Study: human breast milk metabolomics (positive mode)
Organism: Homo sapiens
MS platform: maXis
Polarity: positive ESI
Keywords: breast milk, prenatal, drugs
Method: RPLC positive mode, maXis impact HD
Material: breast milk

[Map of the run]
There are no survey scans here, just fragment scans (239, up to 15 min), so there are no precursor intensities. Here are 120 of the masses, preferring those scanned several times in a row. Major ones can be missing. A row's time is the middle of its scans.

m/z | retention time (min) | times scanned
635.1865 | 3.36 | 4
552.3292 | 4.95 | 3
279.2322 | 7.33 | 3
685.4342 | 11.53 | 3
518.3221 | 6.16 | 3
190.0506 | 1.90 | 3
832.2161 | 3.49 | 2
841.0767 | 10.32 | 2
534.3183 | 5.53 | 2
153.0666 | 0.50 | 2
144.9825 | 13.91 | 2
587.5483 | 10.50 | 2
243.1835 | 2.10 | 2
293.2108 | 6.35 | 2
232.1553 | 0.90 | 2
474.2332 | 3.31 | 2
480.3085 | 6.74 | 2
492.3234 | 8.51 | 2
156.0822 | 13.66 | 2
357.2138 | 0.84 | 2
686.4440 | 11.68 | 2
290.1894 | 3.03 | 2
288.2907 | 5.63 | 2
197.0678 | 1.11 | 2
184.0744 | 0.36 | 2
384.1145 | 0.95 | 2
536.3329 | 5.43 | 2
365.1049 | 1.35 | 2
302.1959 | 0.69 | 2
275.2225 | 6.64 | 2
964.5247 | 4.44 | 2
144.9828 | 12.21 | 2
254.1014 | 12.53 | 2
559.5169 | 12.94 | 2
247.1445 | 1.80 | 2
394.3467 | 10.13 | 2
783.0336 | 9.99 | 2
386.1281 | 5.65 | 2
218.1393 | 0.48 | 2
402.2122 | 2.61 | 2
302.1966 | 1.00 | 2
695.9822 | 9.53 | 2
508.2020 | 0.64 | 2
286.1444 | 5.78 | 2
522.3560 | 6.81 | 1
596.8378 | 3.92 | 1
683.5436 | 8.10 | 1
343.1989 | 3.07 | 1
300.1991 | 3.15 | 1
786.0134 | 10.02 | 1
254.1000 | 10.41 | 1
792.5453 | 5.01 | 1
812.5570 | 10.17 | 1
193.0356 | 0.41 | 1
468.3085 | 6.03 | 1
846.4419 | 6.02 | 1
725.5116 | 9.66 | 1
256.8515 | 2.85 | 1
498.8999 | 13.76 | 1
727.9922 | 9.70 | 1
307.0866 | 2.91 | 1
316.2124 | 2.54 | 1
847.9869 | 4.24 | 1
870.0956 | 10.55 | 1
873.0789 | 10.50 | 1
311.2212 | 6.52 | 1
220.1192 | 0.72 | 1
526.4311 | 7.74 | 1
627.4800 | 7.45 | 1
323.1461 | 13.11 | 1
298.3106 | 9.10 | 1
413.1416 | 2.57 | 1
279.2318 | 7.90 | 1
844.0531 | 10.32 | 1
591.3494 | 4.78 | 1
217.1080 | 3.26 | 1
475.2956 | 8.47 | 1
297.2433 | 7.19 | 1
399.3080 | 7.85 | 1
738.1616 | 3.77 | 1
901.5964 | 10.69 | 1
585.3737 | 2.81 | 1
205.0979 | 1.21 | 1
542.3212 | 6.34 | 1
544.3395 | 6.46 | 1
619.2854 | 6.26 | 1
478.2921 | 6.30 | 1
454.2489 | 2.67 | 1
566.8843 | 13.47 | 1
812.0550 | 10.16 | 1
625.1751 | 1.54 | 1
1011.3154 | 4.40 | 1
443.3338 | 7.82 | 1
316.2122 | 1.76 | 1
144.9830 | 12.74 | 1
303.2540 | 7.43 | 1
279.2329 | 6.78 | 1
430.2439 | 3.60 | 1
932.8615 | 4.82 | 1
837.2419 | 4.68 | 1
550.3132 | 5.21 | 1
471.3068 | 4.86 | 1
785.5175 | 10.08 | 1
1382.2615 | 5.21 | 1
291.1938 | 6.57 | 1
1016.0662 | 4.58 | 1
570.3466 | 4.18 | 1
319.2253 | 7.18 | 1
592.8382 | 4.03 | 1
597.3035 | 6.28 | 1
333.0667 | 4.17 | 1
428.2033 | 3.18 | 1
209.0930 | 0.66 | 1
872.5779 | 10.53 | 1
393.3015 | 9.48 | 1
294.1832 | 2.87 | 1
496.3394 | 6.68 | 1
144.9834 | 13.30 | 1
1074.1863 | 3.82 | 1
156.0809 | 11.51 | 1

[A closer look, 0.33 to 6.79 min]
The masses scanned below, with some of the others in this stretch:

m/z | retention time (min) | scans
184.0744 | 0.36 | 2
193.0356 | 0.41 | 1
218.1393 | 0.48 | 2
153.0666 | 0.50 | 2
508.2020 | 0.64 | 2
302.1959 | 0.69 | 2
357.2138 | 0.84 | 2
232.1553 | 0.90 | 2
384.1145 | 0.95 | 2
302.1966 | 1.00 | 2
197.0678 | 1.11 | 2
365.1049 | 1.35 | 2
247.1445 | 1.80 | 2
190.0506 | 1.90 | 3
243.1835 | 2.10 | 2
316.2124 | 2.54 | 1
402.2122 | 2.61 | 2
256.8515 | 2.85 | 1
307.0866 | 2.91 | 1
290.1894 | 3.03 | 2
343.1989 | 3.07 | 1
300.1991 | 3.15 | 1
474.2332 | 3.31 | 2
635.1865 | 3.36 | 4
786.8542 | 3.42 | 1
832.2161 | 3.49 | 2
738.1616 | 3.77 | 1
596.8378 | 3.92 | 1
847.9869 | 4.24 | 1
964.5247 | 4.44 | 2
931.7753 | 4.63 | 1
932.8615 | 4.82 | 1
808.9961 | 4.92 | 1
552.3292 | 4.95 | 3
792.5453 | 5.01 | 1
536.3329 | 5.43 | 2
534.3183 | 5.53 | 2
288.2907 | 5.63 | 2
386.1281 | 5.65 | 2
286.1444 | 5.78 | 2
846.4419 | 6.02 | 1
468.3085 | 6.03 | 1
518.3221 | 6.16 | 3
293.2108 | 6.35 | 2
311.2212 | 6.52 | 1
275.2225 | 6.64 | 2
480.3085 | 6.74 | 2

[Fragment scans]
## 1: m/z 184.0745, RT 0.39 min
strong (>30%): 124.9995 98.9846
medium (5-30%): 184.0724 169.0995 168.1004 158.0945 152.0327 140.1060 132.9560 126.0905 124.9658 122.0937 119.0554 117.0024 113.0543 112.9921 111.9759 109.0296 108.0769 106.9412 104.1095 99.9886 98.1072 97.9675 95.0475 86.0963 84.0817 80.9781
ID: Ion formula C5H15NO4P+; adduct and structure open.
Annotated peaks: m/z 84.0817 C5H10N+ | m/z 86.0963 C5H12N+ (H3PO4 lost) | m/z 98.9846 H4O4P+ (C5H11N lost) | m/z 124.9995 C2H6O4P+ (C3H9N lost) | m/z 184.0724 precursor

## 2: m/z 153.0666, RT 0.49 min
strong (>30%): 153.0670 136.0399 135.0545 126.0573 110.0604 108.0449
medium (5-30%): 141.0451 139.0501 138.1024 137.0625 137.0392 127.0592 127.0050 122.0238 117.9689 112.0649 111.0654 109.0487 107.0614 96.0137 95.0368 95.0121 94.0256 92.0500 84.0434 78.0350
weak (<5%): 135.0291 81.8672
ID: Likely formula C7H8N2O2 ([M+H]+, ion C7H9N2O2+).
Annotated peaks: m/z 78.0350 C5H4N+ (C2H5NO2 lost) | m/z 84.0434 C4H6NO+ (C3H3NO lost) | m/z 92.0500 C6H6N+ (CH3NO2 lost) | m/z 95.0121 C5H3O2+ (C2H6N2 lost) | m/z 107.0614 C6H7N2+ (CH2O2 lost) | m/z 108.0449 C6H6NO+ (CH3NO lost) | m/z 110.0604 C6H8NO+ (HNCO lost) | m/z 122.0238 C6H4NO2+ (CH5N lost) | m/z 135.0545 C7H7N2O+ (H2O lost) | m/z 136.0399 C7H6NO2+ (NH3 lost) | m/z 139.0501 C6H7N2O2+ (CH2 lost) | m/z 153.0670 precursor
Candidates for C7H8N2O2 [M+H]+, with the chance of each: N1-Methyl-2-pyridone-5-carboxamide, Cn1cc(C(N)=O)ccc1=O 0.07 | 2-(oxazepin-3-yl)acetamide, NC(=O)CC1=NOC=CC=C1 0.04 | not listed 0.89

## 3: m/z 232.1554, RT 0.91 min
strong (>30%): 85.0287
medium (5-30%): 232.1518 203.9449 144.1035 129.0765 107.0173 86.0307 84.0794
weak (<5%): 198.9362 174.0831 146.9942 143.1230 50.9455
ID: Lipid: CAR 4:0 (C11H21NO4, [M+H]+).
Annotated peaks: m/z 84.0794 C5H10N+ | m/z 85.0287 C4H5O2+ | m/z 144.1035 C7H14NO2+ (C4H8O2 lost)

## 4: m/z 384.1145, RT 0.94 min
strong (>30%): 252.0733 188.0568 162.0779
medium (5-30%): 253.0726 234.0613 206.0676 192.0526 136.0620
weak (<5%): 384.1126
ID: Level 3: C14H17N5O8 | [M+H]+ | S-N6-succinyladenosine or isomer | O=C(O)CC(Nc1ncnc2c1ncn2C1OC(CO)C(O)C1O)C(=O)O.
Annotated peaks: m/z 252.0733 C9H10N5O4+ | m/z 384.1126 precursor

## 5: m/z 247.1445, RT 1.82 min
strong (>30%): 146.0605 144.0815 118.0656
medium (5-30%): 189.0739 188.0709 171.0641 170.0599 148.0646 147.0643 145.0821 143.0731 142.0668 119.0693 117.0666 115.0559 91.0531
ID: Ion formula C14H19N2O2+; adduct and structure open.
Annotated peaks: m/z 91.0531 C7H7+ | m/z 115.0559 C9H7+ | m/z 117.0666 C4H9N2O2+ | m/z 118.0656 C8H8N+ | m/z 142.0668 C10H8N+ | m/z 144.0815 C10H10N+ | m/z 146.0605 C9H8NO+ | m/z 170.0599 C11H8NO+ | m/z 188.0709 C11H10NO2+ (C3H9N lost)

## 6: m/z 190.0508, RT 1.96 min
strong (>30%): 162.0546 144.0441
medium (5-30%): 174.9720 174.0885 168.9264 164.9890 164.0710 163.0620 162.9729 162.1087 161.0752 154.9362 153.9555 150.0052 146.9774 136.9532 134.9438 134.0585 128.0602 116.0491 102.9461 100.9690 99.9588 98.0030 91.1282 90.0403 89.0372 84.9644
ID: Likely formula C10H7NO3 ([M+H]+, ion C10H8NO3+).
Annotated peaks: m/z 89.0372 C7H5+ | m/z 116.0491 C8H6N+ (C2H2O3 lost) | m/z 144.0441 C9H6NO+ (CH2O2 lost) | m/z 162.0546 C9H8NO2+ (CO lost)

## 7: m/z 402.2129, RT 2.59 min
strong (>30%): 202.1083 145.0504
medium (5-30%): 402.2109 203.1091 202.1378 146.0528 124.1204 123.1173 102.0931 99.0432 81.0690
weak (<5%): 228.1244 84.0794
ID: Likely formula C19H31NO8 ([M+H]+, ion C19H32NO8+). Class: Carboxylic acids and derivatives.
Annotated peaks: m/z 81.0690 C6H9+ | m/z 84.0794 C5H10N+ | m/z 99.0432 C5H7O2+ | m/z 102.0931 C5H12NO+ | m/z 123.1173 C9H15+ | m/z 145.0504 C6H9O4+ | m/z 202.1083 C9H16NO4+ | m/z 228.1244 C11H18NO4+ | m/z 402.2109 precursor
Candidates for C19H31NO8 [M+H]+, with the chance of each: CC1(C)CC(OC(=O)CCC(=O)O)CC(C)(C)N1CCOC(=O)CCC(=O)O (in silico) 0.22 | not listed 0.78

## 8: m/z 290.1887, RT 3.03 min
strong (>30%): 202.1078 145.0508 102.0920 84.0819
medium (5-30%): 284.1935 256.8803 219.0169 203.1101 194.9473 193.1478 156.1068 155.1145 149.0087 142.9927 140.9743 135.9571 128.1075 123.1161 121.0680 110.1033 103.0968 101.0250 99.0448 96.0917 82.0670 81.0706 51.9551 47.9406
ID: Fragments with one fitting formula: 84.0819 C5H10N+, 81.0706 C6H9+. Possible markers: 84.0819 (lysine or pipecolate immonium).

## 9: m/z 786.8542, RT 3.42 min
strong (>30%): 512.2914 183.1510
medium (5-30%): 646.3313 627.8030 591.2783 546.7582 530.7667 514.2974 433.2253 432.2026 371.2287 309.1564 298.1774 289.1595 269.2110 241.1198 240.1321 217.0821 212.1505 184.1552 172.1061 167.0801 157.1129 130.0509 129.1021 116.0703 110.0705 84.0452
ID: Fragments with one fitting formula: 116.0703 C5H10NO2+, 84.0452 C4H6NO+. Possible markers: 84.0452 (glutamate or glutamine fragment).

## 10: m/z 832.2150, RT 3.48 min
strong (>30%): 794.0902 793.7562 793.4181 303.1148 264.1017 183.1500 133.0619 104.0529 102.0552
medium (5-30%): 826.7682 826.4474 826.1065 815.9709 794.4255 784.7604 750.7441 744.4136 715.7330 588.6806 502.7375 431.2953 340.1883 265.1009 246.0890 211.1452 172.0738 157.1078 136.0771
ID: Fragments with one fitting formula: 102.0552 C4H8NO2+.

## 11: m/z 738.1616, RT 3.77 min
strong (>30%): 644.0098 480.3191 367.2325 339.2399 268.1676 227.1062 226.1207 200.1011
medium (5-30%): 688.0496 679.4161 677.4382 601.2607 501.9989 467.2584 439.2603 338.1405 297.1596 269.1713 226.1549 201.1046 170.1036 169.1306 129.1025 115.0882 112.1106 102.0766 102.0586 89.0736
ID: Fragments with one fitting formula: 115.0882 C5H11N2O+.

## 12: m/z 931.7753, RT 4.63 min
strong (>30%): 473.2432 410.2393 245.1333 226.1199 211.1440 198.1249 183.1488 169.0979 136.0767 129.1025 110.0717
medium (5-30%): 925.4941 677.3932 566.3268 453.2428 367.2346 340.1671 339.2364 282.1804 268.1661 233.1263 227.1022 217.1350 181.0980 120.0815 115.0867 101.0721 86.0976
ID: Fragments with one fitting formula: 120.0815 C8H10N+, 115.0867 C5H11N2O+, 101.0721 C4H9N2O+, 86.0976 C5H12N+. Possible markers: 120.0815 (phenylalanine immonium), 86.0976 (leucine or isoleucine immonium).

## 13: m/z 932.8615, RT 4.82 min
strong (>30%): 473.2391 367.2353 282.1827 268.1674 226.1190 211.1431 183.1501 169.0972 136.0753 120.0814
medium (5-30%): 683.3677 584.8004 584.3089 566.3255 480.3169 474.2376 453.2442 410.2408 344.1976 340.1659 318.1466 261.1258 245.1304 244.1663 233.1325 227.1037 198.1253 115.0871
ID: Best ion formula, uncertain: C59H114NO6+. A better scan would help confirm this. Much of the strong signal is not assigned to this ion.

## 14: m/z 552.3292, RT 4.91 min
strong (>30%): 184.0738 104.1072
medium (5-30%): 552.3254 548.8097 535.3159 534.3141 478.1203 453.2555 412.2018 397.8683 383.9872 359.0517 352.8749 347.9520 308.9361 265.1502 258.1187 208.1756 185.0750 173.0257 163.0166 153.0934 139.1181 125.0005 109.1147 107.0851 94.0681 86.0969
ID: Ion formula C26H51NO9P+; adduct and structure open.
Annotated peaks: m/z 86.0969 C5H12N+ | m/z 104.1072 C5H14NO+ | m/z 107.0851 C8H11+ | m/z 125.0005 C2H6O4P+ | m/z 184.0738 C5H15NO4P+ | m/z 552.3254 precursor

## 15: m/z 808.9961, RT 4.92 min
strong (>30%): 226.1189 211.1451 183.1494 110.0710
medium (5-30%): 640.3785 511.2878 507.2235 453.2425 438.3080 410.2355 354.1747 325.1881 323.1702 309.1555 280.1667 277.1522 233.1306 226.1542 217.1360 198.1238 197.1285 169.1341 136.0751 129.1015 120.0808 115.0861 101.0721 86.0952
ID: Fragments with one fitting formula: 115.0861 C5H11N2O+, 101.0721 C4H9N2O+, 86.0952 C5H12N+. Possible markers: 86.0952 (leucine or isoleucine immonium).

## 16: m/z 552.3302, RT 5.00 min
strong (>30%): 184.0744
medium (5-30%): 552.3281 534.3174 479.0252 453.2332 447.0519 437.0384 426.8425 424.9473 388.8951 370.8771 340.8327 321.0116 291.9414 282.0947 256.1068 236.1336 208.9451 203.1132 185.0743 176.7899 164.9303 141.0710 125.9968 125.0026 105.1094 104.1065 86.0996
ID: Ion formula C26H51NO9P+; adduct and structure open.
Annotated peaks: m/z 104.1065 C5H14NO+ | m/z 125.9968 CH5NO4P+ | m/z 141.0710 C11H9+ | m/z 534.3174 C26H49NO8P+ (H2O lost) | m/z 552.3281 precursor

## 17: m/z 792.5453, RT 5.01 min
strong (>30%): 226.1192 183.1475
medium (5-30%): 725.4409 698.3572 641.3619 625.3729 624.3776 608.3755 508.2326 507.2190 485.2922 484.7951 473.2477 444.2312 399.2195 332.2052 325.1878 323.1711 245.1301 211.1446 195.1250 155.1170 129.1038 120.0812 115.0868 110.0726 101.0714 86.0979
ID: Fragments with one fitting formula: 129.1038 C6H13N2O+, 120.0812 C8H10N+, 115.0868 C5H11N2O+, 101.0714 C4H9N2O+, 86.0979 C5H12N+. Possible markers: 120.0812 (phenylalanine immonium), 86.0979 (leucine or isoleucine immonium).

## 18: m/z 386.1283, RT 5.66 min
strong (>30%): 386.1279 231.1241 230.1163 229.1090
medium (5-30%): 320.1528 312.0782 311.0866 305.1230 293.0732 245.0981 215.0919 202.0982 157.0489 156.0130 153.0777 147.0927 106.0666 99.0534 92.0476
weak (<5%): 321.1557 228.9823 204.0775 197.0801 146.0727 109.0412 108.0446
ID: Likely formula C18H19N5O3S ([M+H]+, ion C18H20N5O3S+). Class: Benzene and substituted derivatives.
Annotated peaks: m/z 106.0666 C7H8N+ | m/z 108.0446 C6H6NO+ | m/z 109.0412 C5H5N2O+ | m/z 146.0727 C8H8N3+ | m/z 147.0927 C9H11N2+ | m/z 153.0777 C6H9N4O+ | m/z 156.0130 C6H6NO2S+ | m/z 202.0982 C11H12N3O+ | m/z 204.0775 C10H10N3O2+ | m/z 215.0919 C11H11N4O+ | m/z 229.1090 C12H13N4O+ | m/z 231.1241 C12H15N4O+ | m/z 311.0866 C17H15N2O2S+ (CH5N3O lost) | m/z 312.0782 C16H14N3O2S+ (C2H6N2O lost) | m/z 320.1528 C18H18N5O+ (H2O2S lost) | m/z 386.1279 precursor
Candidates for C18H19N5O3S [M+H]+, with the chance of each: Nc1ccc(S(=O)(=O)Nc2nc3ccccc3nc2N2CCOCC2)cc1 0.11 | not listed 0.89

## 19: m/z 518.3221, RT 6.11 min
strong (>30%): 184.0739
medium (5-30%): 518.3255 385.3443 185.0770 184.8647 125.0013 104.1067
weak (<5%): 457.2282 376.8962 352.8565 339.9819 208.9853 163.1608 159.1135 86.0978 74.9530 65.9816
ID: LPC 18:3, C26H48NO7P, [M+H]+; lysophosphatidylcholine by its class-specific fragments.
Annotated peaks: m/z 86.0978 C5H12N+ | m/z 104.1067 C5H14NO+ | m/z 125.0013 C2H6O4P+ | m/z 184.0739 C5H15NO4P+ | m/z 208.9853 C5H6O7P+ | m/z 518.3255 precursor

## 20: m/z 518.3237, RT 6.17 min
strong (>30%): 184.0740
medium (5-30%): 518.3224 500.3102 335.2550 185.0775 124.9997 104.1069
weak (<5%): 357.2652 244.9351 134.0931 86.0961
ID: Lipid: LPC 18:3 (C26H48NO7P, [M+H]+). Double-bond position and branching are not determined.
Annotated peaks: m/z 86.0961 C5H12N+ | m/z 104.1069 C5H14NO+ | m/z 124.9997 C2H6O4P+ | m/z 184.0740 C5H15NO4P+ | m/z 500.3102 C26H47NO6P+ (H2O lost) | m/z 518.3224 precursor

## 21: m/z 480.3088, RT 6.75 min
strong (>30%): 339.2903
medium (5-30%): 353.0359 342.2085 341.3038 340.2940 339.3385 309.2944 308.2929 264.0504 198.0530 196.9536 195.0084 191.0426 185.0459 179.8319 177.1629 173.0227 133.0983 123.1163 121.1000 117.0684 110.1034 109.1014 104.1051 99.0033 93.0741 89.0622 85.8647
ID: Lipid: LPE 18:1 (C23H46NO7P, [M+H]+).
Annotated peaks: m/z 109.1014 C8H13+ | m/z 121.1000 C9H13+ | m/z 123.1163 C9H15+ | m/z 177.1629 C13H21+ | m/z 198.0530 C5H13NO5P+ | m/z 308.2929 C20H38NO+ | m/z 339.2903 C21H39O3+ | m/z 341.3038 C21H41O3+

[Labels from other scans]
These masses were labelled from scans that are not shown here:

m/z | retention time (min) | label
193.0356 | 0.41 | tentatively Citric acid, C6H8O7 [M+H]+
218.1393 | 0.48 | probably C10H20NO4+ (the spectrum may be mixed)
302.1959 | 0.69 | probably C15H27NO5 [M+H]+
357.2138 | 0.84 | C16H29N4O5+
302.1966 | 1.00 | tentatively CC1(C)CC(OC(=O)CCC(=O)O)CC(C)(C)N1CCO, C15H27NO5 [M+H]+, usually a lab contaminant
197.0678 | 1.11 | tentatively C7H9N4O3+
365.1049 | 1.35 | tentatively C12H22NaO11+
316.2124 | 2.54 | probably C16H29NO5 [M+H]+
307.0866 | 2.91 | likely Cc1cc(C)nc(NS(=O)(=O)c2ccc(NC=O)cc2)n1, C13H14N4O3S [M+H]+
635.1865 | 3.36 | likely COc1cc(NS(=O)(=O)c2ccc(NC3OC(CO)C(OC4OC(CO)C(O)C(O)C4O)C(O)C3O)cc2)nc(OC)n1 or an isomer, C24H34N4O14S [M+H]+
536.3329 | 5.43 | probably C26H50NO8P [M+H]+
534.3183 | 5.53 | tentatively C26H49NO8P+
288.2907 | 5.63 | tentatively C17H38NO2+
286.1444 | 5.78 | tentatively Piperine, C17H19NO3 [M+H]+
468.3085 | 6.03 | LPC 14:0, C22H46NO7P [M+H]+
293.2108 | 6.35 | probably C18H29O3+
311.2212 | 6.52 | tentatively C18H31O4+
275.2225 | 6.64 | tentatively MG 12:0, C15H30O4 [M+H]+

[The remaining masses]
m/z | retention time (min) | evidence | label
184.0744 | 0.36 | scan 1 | C5H15NO4P+
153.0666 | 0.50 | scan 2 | probably C7H8N2O2 [M+H]+
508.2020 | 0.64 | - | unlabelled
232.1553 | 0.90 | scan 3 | CAR 4:0, C11H21NO4 [M+H]+
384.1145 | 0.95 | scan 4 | tentatively S-N6-succinyladenosine or an isomer, C14H17N5O8 [M+H]+
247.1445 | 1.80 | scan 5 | C14H19N2O2+
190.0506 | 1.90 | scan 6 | probably C10H7NO3 [M+H]+
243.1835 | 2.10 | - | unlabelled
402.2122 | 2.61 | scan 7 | probably C19H31NO8 [M+H]+
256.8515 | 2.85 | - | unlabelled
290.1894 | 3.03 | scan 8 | unlabelled
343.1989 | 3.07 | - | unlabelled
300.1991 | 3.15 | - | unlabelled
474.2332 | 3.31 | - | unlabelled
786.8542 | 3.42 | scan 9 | unlabelled
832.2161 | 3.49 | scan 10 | unlabelled
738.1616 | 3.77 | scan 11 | unlabelled
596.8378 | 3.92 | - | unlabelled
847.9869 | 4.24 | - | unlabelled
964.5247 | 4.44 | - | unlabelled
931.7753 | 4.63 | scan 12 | unlabelled
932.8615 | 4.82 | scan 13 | tentatively C59H114NO6+ (the spectrum may be mixed)
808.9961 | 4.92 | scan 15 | unlabelled
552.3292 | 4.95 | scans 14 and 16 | C26H51NO9P+
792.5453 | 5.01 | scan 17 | unlabelled
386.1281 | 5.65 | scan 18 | probably C18H19N5O3S [M+H]+
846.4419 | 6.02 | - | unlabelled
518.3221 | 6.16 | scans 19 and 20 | LPC 18:3, C26H48NO7P [M+H]+
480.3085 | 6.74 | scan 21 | LPE 18:1, C23H46NO7P [M+H]+